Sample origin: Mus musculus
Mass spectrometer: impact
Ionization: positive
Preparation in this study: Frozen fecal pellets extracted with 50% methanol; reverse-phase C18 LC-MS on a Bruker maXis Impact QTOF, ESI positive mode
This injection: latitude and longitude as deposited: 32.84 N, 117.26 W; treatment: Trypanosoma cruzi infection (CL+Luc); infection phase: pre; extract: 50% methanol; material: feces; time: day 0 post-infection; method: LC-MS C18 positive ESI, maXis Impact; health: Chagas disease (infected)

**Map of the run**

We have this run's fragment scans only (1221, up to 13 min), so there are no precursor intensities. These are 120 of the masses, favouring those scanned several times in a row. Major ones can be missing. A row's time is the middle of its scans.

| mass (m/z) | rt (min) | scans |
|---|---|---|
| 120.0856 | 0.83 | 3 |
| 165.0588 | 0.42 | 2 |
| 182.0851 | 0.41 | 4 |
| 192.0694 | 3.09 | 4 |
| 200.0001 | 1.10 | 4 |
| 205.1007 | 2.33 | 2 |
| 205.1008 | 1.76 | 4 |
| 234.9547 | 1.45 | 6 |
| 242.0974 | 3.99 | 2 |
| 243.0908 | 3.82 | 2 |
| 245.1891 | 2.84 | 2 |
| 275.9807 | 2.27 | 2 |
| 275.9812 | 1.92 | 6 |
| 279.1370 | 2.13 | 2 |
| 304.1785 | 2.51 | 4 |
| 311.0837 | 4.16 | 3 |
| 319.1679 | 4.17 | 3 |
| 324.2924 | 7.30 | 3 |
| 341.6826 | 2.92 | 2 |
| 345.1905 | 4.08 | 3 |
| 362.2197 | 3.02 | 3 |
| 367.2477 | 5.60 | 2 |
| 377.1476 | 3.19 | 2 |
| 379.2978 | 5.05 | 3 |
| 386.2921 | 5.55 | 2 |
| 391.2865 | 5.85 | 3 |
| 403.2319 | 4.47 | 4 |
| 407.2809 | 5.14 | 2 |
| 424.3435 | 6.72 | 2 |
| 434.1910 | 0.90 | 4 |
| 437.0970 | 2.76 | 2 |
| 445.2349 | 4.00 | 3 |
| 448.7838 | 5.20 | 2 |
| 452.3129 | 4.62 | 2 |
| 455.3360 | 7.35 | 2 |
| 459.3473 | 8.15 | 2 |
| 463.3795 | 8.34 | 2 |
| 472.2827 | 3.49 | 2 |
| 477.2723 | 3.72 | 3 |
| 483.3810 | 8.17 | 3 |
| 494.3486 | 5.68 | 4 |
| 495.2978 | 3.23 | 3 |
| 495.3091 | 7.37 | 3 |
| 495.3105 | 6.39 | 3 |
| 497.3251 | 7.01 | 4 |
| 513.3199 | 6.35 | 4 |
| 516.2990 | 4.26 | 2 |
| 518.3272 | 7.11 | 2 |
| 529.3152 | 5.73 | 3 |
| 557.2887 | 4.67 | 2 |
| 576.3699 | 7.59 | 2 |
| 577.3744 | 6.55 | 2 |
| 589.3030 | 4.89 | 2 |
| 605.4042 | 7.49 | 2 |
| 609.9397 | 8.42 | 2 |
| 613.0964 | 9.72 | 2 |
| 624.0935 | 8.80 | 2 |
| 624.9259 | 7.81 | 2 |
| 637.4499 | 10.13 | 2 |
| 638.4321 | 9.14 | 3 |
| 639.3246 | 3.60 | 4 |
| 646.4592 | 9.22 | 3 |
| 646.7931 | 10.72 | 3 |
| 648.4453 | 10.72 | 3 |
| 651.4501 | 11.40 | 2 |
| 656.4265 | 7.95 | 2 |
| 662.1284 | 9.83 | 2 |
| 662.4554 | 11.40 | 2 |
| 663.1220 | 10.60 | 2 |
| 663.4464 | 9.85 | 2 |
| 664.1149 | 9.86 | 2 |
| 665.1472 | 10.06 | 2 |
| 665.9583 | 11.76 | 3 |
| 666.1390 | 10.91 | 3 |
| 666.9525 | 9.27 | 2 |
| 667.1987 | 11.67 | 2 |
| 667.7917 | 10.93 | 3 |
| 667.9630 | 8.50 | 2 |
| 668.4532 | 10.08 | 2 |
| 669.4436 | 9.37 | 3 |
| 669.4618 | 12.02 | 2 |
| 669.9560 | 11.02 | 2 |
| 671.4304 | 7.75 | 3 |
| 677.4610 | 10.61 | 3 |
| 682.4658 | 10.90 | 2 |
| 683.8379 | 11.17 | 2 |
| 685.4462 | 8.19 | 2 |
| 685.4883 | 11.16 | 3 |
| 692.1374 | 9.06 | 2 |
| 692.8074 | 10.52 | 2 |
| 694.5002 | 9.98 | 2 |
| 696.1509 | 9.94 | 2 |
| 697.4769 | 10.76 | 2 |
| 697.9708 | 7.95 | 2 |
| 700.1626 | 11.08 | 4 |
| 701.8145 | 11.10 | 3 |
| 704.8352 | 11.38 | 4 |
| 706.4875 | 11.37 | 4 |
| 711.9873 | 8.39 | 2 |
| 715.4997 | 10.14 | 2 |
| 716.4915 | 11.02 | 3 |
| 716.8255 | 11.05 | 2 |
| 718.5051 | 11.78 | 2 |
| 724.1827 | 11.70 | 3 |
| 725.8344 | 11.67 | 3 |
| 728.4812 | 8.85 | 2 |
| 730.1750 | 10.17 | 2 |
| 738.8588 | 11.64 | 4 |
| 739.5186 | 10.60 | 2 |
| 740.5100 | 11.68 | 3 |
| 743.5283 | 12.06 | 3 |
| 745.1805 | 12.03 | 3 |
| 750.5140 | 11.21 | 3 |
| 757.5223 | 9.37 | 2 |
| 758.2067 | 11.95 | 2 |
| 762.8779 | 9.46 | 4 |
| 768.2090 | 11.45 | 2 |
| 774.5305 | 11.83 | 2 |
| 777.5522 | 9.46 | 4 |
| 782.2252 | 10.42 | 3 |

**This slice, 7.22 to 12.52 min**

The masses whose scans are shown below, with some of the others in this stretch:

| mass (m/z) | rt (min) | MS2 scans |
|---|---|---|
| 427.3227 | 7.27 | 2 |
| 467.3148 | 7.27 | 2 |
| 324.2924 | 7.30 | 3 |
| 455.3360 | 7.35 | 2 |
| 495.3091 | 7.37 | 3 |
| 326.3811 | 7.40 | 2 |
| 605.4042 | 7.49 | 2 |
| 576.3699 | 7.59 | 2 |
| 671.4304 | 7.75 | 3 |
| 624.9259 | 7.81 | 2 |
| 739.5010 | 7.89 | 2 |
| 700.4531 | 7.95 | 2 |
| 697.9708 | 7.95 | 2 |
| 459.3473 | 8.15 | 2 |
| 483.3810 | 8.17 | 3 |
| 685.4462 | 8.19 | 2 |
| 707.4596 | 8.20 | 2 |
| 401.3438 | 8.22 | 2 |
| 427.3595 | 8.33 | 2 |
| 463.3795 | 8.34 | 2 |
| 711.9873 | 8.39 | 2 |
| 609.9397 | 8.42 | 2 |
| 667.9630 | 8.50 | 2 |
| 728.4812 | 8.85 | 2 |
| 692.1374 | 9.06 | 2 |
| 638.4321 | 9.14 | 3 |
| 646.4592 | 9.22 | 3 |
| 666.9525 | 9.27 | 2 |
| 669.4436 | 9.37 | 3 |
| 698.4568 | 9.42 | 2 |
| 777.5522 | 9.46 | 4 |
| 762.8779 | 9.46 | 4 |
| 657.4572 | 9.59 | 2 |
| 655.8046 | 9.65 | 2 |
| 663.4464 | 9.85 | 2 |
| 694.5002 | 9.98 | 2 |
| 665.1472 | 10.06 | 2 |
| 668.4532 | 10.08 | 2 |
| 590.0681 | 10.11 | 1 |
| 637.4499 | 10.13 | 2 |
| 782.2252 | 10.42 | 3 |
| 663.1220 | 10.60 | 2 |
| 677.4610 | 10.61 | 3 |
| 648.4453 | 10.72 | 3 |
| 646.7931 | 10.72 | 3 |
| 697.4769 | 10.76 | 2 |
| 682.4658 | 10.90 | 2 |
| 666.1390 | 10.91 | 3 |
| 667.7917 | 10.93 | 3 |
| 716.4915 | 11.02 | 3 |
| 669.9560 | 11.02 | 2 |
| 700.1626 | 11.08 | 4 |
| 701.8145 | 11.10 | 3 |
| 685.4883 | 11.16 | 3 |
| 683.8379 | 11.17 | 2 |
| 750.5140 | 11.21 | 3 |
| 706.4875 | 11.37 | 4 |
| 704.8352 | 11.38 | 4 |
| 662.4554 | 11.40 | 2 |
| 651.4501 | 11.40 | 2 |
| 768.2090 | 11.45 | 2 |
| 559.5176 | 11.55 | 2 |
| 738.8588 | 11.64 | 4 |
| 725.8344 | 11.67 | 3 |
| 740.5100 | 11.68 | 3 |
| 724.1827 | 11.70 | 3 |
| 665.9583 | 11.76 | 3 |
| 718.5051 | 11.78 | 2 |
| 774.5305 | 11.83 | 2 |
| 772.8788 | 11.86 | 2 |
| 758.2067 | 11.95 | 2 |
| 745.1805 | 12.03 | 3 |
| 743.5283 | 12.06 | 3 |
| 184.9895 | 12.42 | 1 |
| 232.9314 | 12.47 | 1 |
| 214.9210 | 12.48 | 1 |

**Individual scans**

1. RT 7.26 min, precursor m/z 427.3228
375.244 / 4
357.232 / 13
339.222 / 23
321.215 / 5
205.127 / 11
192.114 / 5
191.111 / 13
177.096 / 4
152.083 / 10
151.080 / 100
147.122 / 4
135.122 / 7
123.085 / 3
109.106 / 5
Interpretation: Ion C28H43O3+, likely [M+H]+ of C28H42O3; structure open. Much of the strong signal is not assigned to this ion.

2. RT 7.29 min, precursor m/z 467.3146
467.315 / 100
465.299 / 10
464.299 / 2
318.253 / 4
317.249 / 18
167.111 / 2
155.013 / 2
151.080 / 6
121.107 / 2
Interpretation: Best ion formula, uncertain: C28H44NaO4+. This scan alone may not settle the call.

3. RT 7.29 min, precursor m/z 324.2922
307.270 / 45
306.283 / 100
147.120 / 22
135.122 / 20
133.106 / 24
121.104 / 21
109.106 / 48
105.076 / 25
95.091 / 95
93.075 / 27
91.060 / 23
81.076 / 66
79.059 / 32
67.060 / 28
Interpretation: Losses from the precursor: H2O to 306.283. Best ion formula, uncertain: C20H38NO2+. This scan alone may not settle the call. Much of the strong signal is not assigned to this ion.

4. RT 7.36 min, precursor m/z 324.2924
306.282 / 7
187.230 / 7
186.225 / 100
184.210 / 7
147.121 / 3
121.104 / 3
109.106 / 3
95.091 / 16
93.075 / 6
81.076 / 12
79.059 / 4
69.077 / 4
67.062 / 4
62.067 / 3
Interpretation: Ion formula C20H38NO2+; adduct and structure open. Much of the strong signal is not assigned to this ion.

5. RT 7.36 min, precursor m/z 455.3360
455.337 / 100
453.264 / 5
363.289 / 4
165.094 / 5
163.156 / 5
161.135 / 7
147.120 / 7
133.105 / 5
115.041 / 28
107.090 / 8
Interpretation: Best ion formula, uncertain: C24H48NaO6+. This scan alone may not settle the call.

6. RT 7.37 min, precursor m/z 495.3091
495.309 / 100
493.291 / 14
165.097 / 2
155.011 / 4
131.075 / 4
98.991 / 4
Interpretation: Best ion formula, uncertain: C24H48O8P+. This scan alone may not settle the call.

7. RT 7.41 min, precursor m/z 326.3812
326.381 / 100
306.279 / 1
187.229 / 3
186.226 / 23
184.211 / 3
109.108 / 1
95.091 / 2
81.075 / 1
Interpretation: Best ion formula, uncertain: C22H48N+. This scan alone may not settle the call.

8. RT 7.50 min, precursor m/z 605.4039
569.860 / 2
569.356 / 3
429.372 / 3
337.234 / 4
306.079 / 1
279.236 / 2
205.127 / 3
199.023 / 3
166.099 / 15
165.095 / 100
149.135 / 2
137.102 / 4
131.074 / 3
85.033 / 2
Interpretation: Best ion formula, uncertain: C35H57O8+. This scan alone may not settle the call. Much of the strong signal is not assigned to this ion.

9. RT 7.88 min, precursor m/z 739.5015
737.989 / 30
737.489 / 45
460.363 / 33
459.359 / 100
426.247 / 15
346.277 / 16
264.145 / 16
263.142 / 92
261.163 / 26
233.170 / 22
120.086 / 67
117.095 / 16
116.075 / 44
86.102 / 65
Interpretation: Ion formula C42H67N4O7+; adduct and structure open. This scan alone may not settle the call.

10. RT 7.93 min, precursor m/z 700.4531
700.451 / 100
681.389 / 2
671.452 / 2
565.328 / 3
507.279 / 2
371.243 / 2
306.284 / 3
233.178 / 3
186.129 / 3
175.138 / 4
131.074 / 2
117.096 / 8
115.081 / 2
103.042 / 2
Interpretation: No formula scored well. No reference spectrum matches.

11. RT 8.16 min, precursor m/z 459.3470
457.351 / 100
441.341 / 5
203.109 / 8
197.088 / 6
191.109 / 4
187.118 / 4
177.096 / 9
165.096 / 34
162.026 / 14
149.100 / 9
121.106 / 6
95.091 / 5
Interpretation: Ion formula C29H47O4+; adduct and structure open. This scan alone may not settle the call. Much of the strong signal is not assigned to this ion.

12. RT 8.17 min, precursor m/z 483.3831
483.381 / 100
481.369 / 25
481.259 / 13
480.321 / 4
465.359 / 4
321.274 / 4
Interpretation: Best ion formula, uncertain: C30H52NaO3+. This scan alone may not settle the call.

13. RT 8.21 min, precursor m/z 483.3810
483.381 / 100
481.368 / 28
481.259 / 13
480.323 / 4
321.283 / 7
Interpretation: Best ion formula, uncertain: C30H52NaO3+. This scan alone may not settle the call.

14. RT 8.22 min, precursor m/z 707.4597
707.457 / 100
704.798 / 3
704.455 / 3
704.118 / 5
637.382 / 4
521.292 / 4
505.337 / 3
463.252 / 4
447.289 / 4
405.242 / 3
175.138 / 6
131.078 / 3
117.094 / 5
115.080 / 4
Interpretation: Best ion formula, uncertain: C34H68NaO13+. This scan alone may not settle the call.

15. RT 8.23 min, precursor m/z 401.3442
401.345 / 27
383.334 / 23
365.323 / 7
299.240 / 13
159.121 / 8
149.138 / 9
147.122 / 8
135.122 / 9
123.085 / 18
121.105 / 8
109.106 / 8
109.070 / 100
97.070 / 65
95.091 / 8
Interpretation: Losses from the precursor: H2O to 383.334. Ion C27H45O2+, likely [M+H]+ of C27H44O2; structure open. Much of the strong signal is not assigned to this ion.

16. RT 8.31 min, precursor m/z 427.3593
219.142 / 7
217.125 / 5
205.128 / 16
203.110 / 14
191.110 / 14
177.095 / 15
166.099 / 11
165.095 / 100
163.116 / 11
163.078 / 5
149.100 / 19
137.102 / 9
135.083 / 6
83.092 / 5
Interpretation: Ion formula C29H47O2+; adduct and structure open. This scan alone may not settle the call. Much of the strong signal is not assigned to this ion.

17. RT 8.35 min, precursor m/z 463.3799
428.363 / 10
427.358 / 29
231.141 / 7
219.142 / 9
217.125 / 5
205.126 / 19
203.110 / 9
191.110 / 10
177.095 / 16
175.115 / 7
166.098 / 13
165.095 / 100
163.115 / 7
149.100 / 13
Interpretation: Losses from the precursor: 2 H2O to 427.358. Best ion formula, uncertain: C29H51O4+. This ion alone may not settle the call. Much of the strong signal is not assigned to this ion.

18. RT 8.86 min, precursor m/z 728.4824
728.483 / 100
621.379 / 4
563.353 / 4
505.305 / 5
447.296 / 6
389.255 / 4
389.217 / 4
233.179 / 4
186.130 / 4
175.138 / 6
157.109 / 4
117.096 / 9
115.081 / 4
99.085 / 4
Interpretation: Small ions: 157.109 C6H13N4O+. No formula scored well. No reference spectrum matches.

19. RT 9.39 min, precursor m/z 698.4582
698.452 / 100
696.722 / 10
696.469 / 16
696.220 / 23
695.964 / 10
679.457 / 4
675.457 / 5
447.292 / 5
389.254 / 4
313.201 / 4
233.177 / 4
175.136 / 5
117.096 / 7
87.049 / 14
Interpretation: No formula scored well. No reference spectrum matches.

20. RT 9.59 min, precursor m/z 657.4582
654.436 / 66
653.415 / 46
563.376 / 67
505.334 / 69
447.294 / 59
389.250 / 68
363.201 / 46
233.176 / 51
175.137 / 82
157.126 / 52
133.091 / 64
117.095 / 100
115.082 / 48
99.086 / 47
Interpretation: Best ion formula, uncertain: C34H66NaO10+. This spectrum alone may not be enough to confirm it. Much of the strong signal is not assigned to this ion.

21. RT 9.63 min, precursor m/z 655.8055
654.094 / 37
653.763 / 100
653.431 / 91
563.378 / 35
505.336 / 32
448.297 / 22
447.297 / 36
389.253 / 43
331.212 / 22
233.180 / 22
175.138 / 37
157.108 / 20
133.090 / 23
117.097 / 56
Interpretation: Small ions: 157.108 C6H13N4O+. No formula scored well. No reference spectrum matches.

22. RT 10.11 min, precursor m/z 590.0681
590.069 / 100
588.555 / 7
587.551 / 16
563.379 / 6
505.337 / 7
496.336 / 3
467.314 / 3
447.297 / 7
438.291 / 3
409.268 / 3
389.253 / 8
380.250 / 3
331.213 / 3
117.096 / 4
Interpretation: Reads as inorganic or metal-containing ion. This scan alone may not settle the call.

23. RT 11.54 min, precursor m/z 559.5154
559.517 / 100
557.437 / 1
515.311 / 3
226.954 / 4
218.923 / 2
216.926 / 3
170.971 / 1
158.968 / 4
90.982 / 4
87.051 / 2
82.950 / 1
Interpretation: Reads as inorganic or metal-containing ion.

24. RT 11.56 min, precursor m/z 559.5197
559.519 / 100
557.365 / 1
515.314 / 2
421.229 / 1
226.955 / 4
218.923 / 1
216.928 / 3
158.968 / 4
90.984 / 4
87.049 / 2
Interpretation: Reads as inorganic or metal-containing ion.

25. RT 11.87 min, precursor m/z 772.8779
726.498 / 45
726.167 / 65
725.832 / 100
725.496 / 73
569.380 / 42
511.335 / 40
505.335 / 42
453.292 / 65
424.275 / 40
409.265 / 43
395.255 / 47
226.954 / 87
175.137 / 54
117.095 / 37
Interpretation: No formula scored well. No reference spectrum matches.

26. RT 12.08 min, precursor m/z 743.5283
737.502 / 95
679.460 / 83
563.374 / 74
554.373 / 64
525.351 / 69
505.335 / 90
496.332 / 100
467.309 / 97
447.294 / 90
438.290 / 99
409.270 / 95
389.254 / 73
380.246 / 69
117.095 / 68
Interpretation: No formula scored well. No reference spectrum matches.

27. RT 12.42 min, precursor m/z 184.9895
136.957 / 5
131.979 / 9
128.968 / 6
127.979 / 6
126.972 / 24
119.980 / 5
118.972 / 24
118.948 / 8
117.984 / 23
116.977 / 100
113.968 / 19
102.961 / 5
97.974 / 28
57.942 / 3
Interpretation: Reads as inorganic or metal-containing ion.

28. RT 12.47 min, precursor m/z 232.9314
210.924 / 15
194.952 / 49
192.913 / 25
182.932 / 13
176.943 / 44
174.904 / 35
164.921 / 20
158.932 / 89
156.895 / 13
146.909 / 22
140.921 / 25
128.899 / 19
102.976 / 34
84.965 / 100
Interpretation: Reads as inorganic or metal-containing ion.

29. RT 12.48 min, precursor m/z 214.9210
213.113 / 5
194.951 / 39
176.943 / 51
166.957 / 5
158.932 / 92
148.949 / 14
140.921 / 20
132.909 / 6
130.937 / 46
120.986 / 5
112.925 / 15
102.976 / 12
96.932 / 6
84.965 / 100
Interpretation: Reads as inorganic or metal-containing ion.

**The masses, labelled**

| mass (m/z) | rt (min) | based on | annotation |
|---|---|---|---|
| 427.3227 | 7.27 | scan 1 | probably C28H42O3 [M+H]+ (the spectrum may be mixed) |
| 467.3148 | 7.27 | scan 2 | tentatively C28H44NaO4+ |
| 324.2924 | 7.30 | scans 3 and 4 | tentatively C20H38NO2+ (the spectrum may be mixed) |
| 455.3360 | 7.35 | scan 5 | tentatively C24H48NaO6+ |
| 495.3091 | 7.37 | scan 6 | tentatively C24H48O8P+ |
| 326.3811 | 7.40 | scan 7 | tentatively C22H48N+ |
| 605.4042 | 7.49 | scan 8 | tentatively C35H57O8+ (the spectrum may be mixed) |
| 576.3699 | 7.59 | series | probably a PEG-type polymer or detergent, one of a series with steps of C2H4O |
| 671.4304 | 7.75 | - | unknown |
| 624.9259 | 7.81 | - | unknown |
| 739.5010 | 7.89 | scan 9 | probably C42H67N4O7+ |
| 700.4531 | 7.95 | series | probably a PEG-type polymer or detergent, one of a series with steps of C2H4O |
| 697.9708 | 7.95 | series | probably a PEG-type polymer or detergent, one of a series with steps of C2H4O |
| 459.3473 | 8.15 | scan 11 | probably C29H47O4+ (the spectrum may be mixed) |
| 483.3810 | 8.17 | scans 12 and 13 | tentatively C30H52NaO3+ |
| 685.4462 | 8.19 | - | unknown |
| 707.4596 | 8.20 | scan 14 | tentatively C34H68NaO13+ |
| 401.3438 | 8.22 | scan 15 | probably C27H44O2 [M+H]+ (the spectrum may be mixed) |
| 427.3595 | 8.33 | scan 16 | probably C29H47O2+ (the spectrum may be mixed) |
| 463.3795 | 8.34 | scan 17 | tentatively C29H51O4+ (the spectrum may be mixed) |
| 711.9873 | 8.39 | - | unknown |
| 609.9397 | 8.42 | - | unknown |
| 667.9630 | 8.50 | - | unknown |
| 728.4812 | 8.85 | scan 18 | unknown |
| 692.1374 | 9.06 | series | probably a PEG-type polymer or detergent, one of a series with steps of C2H4O |
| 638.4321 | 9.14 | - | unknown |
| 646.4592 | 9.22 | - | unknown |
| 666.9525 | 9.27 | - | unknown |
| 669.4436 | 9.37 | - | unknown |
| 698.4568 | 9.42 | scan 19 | unknown |
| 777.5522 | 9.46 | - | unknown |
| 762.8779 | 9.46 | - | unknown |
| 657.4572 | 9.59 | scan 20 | tentatively C34H66NaO10+ (the spectrum may be mixed), in a PEG-type series, so probably a contaminant |
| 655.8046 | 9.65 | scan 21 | unknown |
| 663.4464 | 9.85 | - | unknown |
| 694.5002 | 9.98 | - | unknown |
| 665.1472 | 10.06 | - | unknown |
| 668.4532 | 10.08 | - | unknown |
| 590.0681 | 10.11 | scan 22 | probably an inorganic or metal-containing ion |
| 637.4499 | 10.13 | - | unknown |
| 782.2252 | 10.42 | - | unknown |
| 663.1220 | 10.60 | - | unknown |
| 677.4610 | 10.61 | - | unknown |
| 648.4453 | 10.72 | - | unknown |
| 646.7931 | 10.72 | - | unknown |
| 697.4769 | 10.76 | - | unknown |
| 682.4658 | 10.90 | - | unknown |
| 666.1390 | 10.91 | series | probably a PEG-type polymer or detergent, one of a series with steps of C2H4O |
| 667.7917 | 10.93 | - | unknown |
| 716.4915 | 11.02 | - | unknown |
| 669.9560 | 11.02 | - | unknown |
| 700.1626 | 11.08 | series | probably a PEG-type polymer or detergent, one of a series with steps of C2H4O |
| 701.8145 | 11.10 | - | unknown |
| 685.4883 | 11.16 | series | probably a PEG-type polymer or detergent, one of a series with steps of C2H4O |
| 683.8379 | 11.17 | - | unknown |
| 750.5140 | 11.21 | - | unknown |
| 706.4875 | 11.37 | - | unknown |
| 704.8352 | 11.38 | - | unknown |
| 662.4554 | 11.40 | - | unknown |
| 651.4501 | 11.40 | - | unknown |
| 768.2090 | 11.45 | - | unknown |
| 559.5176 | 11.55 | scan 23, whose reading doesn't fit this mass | unknown |
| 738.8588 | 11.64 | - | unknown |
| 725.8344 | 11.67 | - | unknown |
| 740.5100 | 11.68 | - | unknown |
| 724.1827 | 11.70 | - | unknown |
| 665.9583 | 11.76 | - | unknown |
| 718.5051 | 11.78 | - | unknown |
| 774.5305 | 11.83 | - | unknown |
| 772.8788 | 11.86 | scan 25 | unknown |
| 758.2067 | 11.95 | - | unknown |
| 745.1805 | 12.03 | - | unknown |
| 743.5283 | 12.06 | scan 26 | unknown |
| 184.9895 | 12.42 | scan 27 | probably an inorganic or metal-containing ion |
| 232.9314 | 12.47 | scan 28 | probably an inorganic or metal-containing ion |
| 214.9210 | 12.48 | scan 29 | probably an inorganic or metal-containing ion |